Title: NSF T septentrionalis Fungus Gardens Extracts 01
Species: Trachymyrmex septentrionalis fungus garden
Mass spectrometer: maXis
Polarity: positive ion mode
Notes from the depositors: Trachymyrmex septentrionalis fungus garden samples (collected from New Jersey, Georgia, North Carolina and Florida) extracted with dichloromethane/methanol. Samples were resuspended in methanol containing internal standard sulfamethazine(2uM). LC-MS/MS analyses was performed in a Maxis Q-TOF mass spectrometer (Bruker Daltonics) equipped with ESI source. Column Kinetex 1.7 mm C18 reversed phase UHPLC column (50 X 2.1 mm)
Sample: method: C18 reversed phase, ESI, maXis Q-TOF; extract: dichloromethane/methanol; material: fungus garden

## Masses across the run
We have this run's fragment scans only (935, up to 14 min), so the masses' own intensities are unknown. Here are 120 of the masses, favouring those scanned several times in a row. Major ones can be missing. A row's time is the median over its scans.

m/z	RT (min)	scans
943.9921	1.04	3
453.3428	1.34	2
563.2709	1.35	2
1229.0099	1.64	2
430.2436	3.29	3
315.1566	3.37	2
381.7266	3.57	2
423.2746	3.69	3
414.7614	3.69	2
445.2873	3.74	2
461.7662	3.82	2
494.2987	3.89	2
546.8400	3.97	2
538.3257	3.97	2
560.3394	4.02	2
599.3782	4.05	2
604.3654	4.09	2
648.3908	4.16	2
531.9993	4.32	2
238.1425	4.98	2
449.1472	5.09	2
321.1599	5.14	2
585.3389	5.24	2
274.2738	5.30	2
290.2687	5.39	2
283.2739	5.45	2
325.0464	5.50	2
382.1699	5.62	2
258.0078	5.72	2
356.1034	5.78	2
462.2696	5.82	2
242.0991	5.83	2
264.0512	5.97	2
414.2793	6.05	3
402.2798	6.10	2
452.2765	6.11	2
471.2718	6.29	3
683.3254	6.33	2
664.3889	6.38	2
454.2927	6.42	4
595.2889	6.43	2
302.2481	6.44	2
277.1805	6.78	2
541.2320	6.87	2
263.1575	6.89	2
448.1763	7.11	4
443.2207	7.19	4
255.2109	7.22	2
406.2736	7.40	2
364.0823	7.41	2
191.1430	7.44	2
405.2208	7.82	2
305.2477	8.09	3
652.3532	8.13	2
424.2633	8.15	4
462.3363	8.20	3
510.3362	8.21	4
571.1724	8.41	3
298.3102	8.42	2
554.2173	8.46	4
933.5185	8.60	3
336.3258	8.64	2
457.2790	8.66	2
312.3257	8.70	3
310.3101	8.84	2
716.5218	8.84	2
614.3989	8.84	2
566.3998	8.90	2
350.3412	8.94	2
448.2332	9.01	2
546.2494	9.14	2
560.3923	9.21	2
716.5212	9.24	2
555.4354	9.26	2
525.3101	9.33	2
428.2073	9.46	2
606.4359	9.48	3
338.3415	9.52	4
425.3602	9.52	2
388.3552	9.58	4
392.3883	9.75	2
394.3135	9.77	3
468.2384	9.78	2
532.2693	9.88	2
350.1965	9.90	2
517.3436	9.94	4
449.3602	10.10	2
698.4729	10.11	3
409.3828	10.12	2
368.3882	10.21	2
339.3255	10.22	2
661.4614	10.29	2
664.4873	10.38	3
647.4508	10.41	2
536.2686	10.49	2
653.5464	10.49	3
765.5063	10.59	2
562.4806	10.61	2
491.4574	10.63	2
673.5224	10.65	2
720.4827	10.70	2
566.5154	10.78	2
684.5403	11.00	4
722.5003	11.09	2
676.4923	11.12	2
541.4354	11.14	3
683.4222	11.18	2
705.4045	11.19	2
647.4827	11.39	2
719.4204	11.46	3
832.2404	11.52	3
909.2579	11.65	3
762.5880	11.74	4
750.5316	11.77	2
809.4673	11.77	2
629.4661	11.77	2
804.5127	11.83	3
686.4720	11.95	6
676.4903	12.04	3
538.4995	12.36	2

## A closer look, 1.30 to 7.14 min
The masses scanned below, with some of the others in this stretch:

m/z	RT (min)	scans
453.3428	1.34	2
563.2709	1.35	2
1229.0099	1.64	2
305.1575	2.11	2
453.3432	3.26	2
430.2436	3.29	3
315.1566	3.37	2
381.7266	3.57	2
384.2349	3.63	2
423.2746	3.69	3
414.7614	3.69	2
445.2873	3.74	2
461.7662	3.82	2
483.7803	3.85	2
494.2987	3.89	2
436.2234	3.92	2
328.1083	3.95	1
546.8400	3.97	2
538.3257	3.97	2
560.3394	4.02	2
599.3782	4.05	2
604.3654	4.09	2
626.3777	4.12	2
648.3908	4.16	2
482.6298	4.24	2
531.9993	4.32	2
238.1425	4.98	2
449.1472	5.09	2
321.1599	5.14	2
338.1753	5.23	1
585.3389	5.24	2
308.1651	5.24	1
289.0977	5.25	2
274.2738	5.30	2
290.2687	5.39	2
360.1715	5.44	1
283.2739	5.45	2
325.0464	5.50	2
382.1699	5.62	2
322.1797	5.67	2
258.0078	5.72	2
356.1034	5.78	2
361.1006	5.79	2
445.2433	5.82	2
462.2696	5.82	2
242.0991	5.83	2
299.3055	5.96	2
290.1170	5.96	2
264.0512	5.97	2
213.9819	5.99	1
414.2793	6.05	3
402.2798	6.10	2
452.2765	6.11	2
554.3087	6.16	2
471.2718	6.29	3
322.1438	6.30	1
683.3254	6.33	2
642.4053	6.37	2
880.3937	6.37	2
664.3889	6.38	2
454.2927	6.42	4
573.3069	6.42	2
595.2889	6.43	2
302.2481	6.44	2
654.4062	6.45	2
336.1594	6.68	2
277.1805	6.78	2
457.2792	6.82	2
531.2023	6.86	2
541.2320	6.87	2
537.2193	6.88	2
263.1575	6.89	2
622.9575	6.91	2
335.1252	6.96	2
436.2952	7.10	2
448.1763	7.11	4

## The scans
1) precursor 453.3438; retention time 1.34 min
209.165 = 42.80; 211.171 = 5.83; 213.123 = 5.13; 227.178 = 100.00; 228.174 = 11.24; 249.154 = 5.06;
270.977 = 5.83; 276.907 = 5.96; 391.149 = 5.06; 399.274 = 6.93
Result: Best ion formula, uncertain: C24H45N4O4+. This scan alone may not settle the call. (p = 0.72).
Peak formulas, by exact mass: 209.165: C12H21N2O+; 213.123: C10H17N2O3+; 227.178: C17H23+; 228.174: C16H22N+

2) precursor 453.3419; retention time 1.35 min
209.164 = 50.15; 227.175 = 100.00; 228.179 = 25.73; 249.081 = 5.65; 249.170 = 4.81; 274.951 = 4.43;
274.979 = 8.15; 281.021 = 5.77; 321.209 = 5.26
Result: Best ion formula, uncertain: C24H45N4O4+. This scan alone may not settle the call. (p = 0.70).
Peak formulas, by exact mass: 209.164: C12H21N2O+; 227.175: C12H23N2O2+; 249.170: C13H21N4O+

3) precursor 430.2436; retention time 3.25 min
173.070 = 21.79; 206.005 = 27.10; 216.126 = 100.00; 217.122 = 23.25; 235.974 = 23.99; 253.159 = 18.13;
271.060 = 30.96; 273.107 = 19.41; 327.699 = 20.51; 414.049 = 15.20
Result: Best ion formula, uncertain: C21H36NO8+. This scan alone may not settle the call. Much of the strong signal is not assigned to this ion.

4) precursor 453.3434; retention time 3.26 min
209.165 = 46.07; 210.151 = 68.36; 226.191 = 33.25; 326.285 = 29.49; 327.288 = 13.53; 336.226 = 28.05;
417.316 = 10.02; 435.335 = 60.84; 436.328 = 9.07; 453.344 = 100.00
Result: Composition C24H45N4O4+; not identified further.

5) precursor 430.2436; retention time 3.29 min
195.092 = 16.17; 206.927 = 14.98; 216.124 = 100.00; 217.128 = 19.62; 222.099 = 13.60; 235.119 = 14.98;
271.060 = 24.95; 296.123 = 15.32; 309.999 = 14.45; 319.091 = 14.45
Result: Best ion formula, uncertain: C21H36NO8+. This scan alone may not settle the call. Much of the strong signal is not assigned to this ion.

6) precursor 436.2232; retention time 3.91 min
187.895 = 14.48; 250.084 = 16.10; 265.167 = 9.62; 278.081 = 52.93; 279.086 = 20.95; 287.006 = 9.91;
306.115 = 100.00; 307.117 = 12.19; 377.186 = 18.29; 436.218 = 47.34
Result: Ion C25H30N3O4+, likely [M+H]+ of C25H29N3O4; structure open. (p = 0.70).
Peak formulas, by exact mass: 278.081: C17H12NO3+ (C8H18N2O lost); 306.115: C22H14N2+•; 377.186: C23H25N2O3+ (C2H5NO lost); 436.218: C25H30N3O4+ precursor
Chance of each structure for C25H29N3O4 [M+H]+: CNC(=O)C(NC(=O)c1ccc(-c2ccc(-c3ccc(OC(C)C)cc3)cn2)o1)C(C)C 0.13; not listed 0.87

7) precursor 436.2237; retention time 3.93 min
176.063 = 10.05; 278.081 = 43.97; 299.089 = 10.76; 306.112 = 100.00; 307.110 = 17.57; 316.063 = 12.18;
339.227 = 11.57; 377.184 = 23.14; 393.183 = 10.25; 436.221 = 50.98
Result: Best ion formula, uncertain: C25H30N3O4+. This scan alone may not settle the call. (p = 0.76).
Peak formulas, by exact mass: 278.081: C17H12NO3+ (C8H18N2O lost); 299.089: C15H13N3O4+•; 306.112: C19H16NO3+ (C6H14N2O lost); 307.110: C23H15O+; 377.184: C23H25N2O3+ (C2H5NO lost); 436.221: C25H30N3O4+ precursor

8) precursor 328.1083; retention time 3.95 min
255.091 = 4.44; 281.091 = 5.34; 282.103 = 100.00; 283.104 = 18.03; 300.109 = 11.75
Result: Neutral losses: CH2O2 to 282.103. Candidate ion formulas, none certain: C17H15FN3O3+, score 0.22; C20H14N3O2+, score 0.18.

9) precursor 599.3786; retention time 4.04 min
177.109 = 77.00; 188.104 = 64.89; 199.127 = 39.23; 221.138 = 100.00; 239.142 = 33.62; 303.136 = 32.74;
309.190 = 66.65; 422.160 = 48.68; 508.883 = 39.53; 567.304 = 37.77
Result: Best ion formula, uncertain: C32H55O10+. Much of the strong signal is not assigned to this ion.

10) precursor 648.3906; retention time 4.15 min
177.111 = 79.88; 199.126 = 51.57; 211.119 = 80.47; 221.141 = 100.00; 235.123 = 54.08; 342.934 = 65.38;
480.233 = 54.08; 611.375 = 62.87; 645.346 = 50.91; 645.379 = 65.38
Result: Best ion formula, uncertain: C40H50N5O3+.

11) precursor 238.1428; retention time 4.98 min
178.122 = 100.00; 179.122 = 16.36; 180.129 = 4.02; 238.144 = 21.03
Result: Best ion formula, uncertain: C13H20NO3+. (p = 0.57).
Peak formulas, by exact mass: 178.122: C11H16NO+ (C2H4O2 lost); 238.144: C13H20NO3+ precursor

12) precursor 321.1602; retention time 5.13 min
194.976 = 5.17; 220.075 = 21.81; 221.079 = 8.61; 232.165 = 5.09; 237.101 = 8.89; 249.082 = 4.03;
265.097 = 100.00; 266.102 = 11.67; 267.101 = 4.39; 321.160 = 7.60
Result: Best ion formula, uncertain: C20H21N2O2+. (p = 0.84).
Peak formulas, by exact mass: 220.075: C15H10NO+ (C5H11NO lost); 237.101: C15H13N2O+ (C5H8O lost); 265.097: C16H13N2O2+ (C4H8 lost); 321.160: C20H21N2O2+ precursor

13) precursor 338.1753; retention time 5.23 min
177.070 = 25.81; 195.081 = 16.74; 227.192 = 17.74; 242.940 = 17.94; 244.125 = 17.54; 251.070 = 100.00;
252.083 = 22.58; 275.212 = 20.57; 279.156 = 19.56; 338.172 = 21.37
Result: Best ion formula, uncertain: C21H24NO3+. This scan alone may not settle the call.

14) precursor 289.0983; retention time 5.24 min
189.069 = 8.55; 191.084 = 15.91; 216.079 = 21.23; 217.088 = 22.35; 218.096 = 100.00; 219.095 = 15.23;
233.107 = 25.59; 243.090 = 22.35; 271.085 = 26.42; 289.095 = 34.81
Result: Best ion formula, uncertain: C18H13N2O2+. This scan alone may not settle the call. (p = 0.87).
Peak formulas, by exact mass: 189.069: C15H9+ (C3H4N2O2 lost); 217.088: C16H11N+•; 218.096: C16H12N+ (C2HNO2 lost); 233.107: C16H13N2+ (C2O2 lost); 289.095: C18H13N2O2+ precursor

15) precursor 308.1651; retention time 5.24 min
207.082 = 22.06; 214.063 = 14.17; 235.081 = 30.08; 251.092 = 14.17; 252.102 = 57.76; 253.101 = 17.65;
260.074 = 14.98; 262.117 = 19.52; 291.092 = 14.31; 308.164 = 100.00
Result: Best ion formula, uncertain: C20H22NO2+. This scan alone may not settle the call.

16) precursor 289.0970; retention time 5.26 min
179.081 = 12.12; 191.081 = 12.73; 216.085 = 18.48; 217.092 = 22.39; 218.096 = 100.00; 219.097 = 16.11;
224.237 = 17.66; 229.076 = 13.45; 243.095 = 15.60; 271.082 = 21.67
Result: Ion C18H13N2O2+, likely [M+H]+ of C18H12N2O2; structure open.

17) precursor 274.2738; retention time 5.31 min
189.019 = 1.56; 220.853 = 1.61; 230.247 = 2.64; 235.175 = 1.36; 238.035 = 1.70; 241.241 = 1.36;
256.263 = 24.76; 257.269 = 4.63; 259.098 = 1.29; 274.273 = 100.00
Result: Ion C16H36NO2+, likely [M+H]+ of C16H35NO2; structure open. This scan alone may not settle the call. (p = 0.83).
Peak formulas, by exact mass: 230.247: C14H32NO+ (C2H4O lost); 256.263: C16H34NO+ (H2O lost); 274.273: C16H36NO2+ precursor
Chance of each structure for C16H35NO2 [M+H]+: Lauryldiethanolamine, CCCCCCCCCCCCN(CCO)CCO 0.16; not listed 0.84

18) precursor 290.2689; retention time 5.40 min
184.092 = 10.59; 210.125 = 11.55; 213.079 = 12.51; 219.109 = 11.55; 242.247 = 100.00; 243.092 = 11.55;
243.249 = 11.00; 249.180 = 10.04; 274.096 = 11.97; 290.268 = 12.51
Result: Best ion formula, uncertain: C16H36NO3+. (p = 0.89).
Peak formulas, by exact mass: 242.247: C15H32NO+ (CH4O2 lost); 290.268: C16H36NO3+ precursor

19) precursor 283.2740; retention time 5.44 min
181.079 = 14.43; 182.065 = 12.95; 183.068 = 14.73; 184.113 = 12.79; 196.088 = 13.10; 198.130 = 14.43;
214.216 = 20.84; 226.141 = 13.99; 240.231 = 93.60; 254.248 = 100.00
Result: Best ion formula, uncertain: C17H35N2O+.

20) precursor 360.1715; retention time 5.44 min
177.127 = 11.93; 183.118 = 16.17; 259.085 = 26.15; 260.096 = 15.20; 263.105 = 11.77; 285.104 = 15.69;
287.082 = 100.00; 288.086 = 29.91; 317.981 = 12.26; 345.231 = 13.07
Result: Candidate ion formulas, none certain: C20H27NO3P+, score 0.26.

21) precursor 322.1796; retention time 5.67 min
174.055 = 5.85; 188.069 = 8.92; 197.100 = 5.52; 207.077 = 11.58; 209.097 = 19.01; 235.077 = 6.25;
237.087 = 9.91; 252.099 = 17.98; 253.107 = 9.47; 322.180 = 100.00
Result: Best ion formula, uncertain: C21H24NO2+. This scan alone may not settle the call.

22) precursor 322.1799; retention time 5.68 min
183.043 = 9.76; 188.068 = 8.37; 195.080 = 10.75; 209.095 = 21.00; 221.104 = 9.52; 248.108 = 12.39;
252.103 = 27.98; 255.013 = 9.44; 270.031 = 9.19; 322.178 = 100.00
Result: Best ion formula, uncertain: C21H24NO2+.

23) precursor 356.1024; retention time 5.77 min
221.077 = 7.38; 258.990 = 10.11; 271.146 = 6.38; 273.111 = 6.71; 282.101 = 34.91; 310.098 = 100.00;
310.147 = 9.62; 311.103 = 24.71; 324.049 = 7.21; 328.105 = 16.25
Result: Ion C21H14N3O3+, likely [M+H]+ of C21H13N3O3; structure open. This scan alone may not settle the call. (p = 0.92).
Peak formulas, by exact mass: 282.101: C19H12N3+ (C2H2O3 lost); 310.098: C20H12N3O+ (CH2O2 lost)
Chance of each structure for C21H13N3O3 [M+H]+: Pityriacitrin B, O=C(O)c1cc2c([nH]c3ccccc32)c(C(=O)c2c[nH]c3ccccc23)n1 0.38; O=C(O)c1cc2c([nH]c3ccccc32)c(=O)c(-c2c[nH]c3ccccc23)n1 0.09; not listed 0.53

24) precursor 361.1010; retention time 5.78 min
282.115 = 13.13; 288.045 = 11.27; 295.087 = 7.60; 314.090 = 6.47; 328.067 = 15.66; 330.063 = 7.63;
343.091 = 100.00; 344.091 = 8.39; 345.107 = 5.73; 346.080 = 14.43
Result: Ion C21H17N2O2S+, likely [M+H]+ of C21H16N2O2S; structure open. (p = 0.75).
Peak formulas, by exact mass: 282.115: C20H14N2+•; 295.087: C20H11N2O+; 328.067: C20H12N2OS+•; 343.091: C21H15N2OS+ (H2O lost)

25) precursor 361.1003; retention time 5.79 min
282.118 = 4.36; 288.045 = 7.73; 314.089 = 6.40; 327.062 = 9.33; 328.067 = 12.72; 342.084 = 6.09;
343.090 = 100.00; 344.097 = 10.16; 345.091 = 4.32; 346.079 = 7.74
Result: Ion C21H17N2O2S+, likely [M+H]+ of C21H16N2O2S; structure open. (p = 0.75).
Peak formulas, by exact mass: 328.067: C20H12N2OS+•; 343.090: C21H15N2OS+ (H2O lost); 344.097: C21H16N2OS+•

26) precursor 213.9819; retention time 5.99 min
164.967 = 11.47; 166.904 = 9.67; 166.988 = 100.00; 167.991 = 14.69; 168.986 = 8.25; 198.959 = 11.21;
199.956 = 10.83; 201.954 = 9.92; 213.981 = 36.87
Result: Likely inorganic or metal-containing ion. This scan alone may not settle the call. (p = 0.78)

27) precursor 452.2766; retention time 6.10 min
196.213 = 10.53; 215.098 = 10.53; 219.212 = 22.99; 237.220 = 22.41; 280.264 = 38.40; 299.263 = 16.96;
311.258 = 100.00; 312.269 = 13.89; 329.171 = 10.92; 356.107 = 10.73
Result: lysophosphatidylethanolamine; LPE 16:1; C21H42NO7P; [M+H]+.
Peak formulas, by exact mass: 237.220: C16H29O+; 280.264: C18H34NO+ (C3H9O6P lost); 311.258: C19H35O3+ (C2H8NO4P lost); 329.171: C13H30O7P+ (C8H13N lost)

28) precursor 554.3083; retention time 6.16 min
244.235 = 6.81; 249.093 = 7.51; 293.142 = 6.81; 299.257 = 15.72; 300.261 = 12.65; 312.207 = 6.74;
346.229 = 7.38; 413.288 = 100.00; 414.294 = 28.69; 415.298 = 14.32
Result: Best ion formula, uncertain: C25H49NO10P+. (p = 0.84). Class: Glycerophospholipids.
Peak formulas, by exact mass: 299.257: C18H35O3+; 413.288: C23H41O6+ (C2H8NO4P lost)

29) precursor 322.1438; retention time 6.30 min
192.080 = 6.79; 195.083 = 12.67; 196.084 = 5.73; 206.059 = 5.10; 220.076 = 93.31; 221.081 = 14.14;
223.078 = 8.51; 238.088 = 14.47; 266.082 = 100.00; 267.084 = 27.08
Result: Best ion formula, uncertain: C20H20NO3+. (p = 0.66).
Peak formulas, by exact mass: 192.080: C14H10N+ (C6H10O3 lost); 220.076: C15H10NO+ (C5H10O2 lost); 266.082: C16H12NO3+ (C4H8 lost)

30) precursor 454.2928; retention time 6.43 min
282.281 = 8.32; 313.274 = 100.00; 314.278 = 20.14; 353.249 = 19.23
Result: Level 3: LPE 16:0 | C21H44NO7P | [M+H]+.
Peak formulas, by exact mass: 313.274: C19H37O3+ (C2H8NO4P lost)

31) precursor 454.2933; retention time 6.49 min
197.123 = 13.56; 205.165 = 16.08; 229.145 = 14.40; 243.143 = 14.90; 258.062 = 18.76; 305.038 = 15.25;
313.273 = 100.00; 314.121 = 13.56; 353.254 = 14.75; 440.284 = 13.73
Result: Lipid: LPE 16:0 (C21H44NO7P, [M+H]+). Branching and the place of the chain on the backbone are not determined.
Peak formulas, by exact mass: 229.145: C15H19NO+•; 313.273: C19H37O3+ (C2H8NO4P lost)

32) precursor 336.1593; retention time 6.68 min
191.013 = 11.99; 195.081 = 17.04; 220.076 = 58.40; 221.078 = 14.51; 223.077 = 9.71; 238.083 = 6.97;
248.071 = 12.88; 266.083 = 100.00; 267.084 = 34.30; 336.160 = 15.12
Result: Best ion formula, uncertain: C21H22NO3+.

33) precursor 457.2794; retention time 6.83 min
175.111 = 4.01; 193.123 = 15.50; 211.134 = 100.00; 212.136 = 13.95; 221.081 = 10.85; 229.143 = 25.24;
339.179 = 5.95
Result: Composition C24H41O8+; not identified further. (p = 0.97).
Peak formulas, by exact mass: 175.111: C12H15O+; 193.123: C12H17O2+; 211.134: C12H19O3+; 221.081: C12H13O4+; 229.143: C12H21O4+; 339.179: C18H27O6+ (C6H14O2 lost)

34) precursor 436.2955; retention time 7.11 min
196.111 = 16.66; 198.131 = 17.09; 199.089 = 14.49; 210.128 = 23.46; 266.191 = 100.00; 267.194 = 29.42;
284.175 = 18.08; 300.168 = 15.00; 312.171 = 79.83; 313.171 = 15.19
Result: Ion C27H38N3O2+, likely [M+H]+ of C27H37N3O2; structure open. (p = 0.95).
Peak formulas, by exact mass: 196.111: C14H14N+; 210.128: C15H16N+; 266.191: C19H24N+ (C8H14N2O2 lost); 284.175: C17H22N3O+ (C10H16O lost); 312.171: C18H22N3O2+ (C9H16 lost)

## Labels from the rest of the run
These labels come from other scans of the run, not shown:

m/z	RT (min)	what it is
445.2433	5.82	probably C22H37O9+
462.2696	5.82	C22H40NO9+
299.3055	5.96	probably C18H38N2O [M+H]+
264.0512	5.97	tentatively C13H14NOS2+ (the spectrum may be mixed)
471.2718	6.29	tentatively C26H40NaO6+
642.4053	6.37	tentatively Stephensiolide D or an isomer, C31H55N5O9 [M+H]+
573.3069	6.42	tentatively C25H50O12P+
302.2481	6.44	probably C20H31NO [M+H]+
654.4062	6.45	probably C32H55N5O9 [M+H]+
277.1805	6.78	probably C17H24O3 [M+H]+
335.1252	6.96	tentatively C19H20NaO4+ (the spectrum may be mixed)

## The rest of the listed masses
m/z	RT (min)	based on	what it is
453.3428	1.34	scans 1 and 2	tentatively C24H45N4O4+
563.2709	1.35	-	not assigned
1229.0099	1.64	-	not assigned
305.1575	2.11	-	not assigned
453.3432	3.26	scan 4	probably C24H45N4O4+
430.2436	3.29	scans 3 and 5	tentatively C21H36NO8+ (the spectrum may be mixed)
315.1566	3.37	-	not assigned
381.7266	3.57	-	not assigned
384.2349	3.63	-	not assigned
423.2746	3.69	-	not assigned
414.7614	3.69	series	probably a PEG-type polymer or detergent, one of a series 44.026 Da apart in neutral mass
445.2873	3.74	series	probably a PEG-type polymer or detergent, one of a series 44.026 Da apart in neutral mass
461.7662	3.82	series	probably a PEG-type polymer or detergent, one of a series 44.026 Da apart in neutral mass
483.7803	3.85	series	probably a PEG-type polymer or detergent, one of a series 44.026 Da apart in neutral mass
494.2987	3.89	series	probably a PEG-type polymer or detergent, one of a series 44.026 Da apart in neutral mass
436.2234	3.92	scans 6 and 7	probably C25H29N3O4 [M+H]+
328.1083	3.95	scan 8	not assigned
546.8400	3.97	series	probably a PEG-type polymer or detergent, one of a series 44.026 Da apart in neutral mass
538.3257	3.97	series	probably a PEG-type polymer or detergent, one of a series 44.026 Da apart in neutral mass
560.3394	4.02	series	probably a PEG-type polymer or detergent, one of a series 44.026 Da apart in neutral mass
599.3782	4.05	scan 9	tentatively C32H55O10+ (the spectrum may be mixed)
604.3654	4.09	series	probably a PEG-type polymer or detergent, one of a series 44.026 Da apart in neutral mass
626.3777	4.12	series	probably a PEG-type polymer or detergent, one of a series 44.026 Da apart in neutral mass
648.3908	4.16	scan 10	tentatively C40H50N5O3+
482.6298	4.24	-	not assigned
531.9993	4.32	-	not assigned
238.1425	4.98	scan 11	tentatively C13H20NO3+
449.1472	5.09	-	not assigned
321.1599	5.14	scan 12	tentatively C20H21N2O2+
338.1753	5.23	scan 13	tentatively C21H24NO3+
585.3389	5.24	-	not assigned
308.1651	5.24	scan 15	tentatively C20H22NO2+
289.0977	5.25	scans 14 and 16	probably C18H12N2O2 [M+H]+
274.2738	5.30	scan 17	probably C16H35NO2 [M+H]+
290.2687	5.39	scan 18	tentatively C16H36NO3+
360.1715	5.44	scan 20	not assigned
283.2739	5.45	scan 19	tentatively C17H35N2O+
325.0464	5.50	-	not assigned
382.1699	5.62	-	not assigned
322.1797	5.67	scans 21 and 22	tentatively C21H24NO2+
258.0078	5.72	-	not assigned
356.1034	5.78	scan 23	probably C21H13N3O3 [M+H]+
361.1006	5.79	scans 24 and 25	probably C21H16N2O2S [M+H]+
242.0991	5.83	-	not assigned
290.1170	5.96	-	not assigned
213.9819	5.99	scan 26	probably an inorganic or metal-containing ion
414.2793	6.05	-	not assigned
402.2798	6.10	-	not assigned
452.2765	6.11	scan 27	LPE 16:1, C21H42NO7P [M+H]+
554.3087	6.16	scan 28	tentatively C25H49NO10P+
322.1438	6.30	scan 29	tentatively C20H20NO3+
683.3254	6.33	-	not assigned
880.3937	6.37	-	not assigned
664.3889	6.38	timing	probably [M+Na]+ of the molecule that gives 642.4053 (tentatively Stephensiolide D or an isomer)
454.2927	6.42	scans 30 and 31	LPE 16:0, C21H44NO7P [M+H]+
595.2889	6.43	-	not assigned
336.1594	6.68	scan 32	tentatively C21H22NO3+
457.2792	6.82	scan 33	C24H41O8+
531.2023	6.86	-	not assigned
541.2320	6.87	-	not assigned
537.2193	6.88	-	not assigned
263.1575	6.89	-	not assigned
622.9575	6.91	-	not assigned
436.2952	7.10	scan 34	probably C27H37N3O2 [M+H]+
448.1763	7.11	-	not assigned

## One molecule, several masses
- At 6.37 min, 2 masses probably come from one molecule, tentatively Stephensiolide D or an isomer (C31H55N5O9): 642.4053 [M+H]+ and 664.3889 [M+Na]+.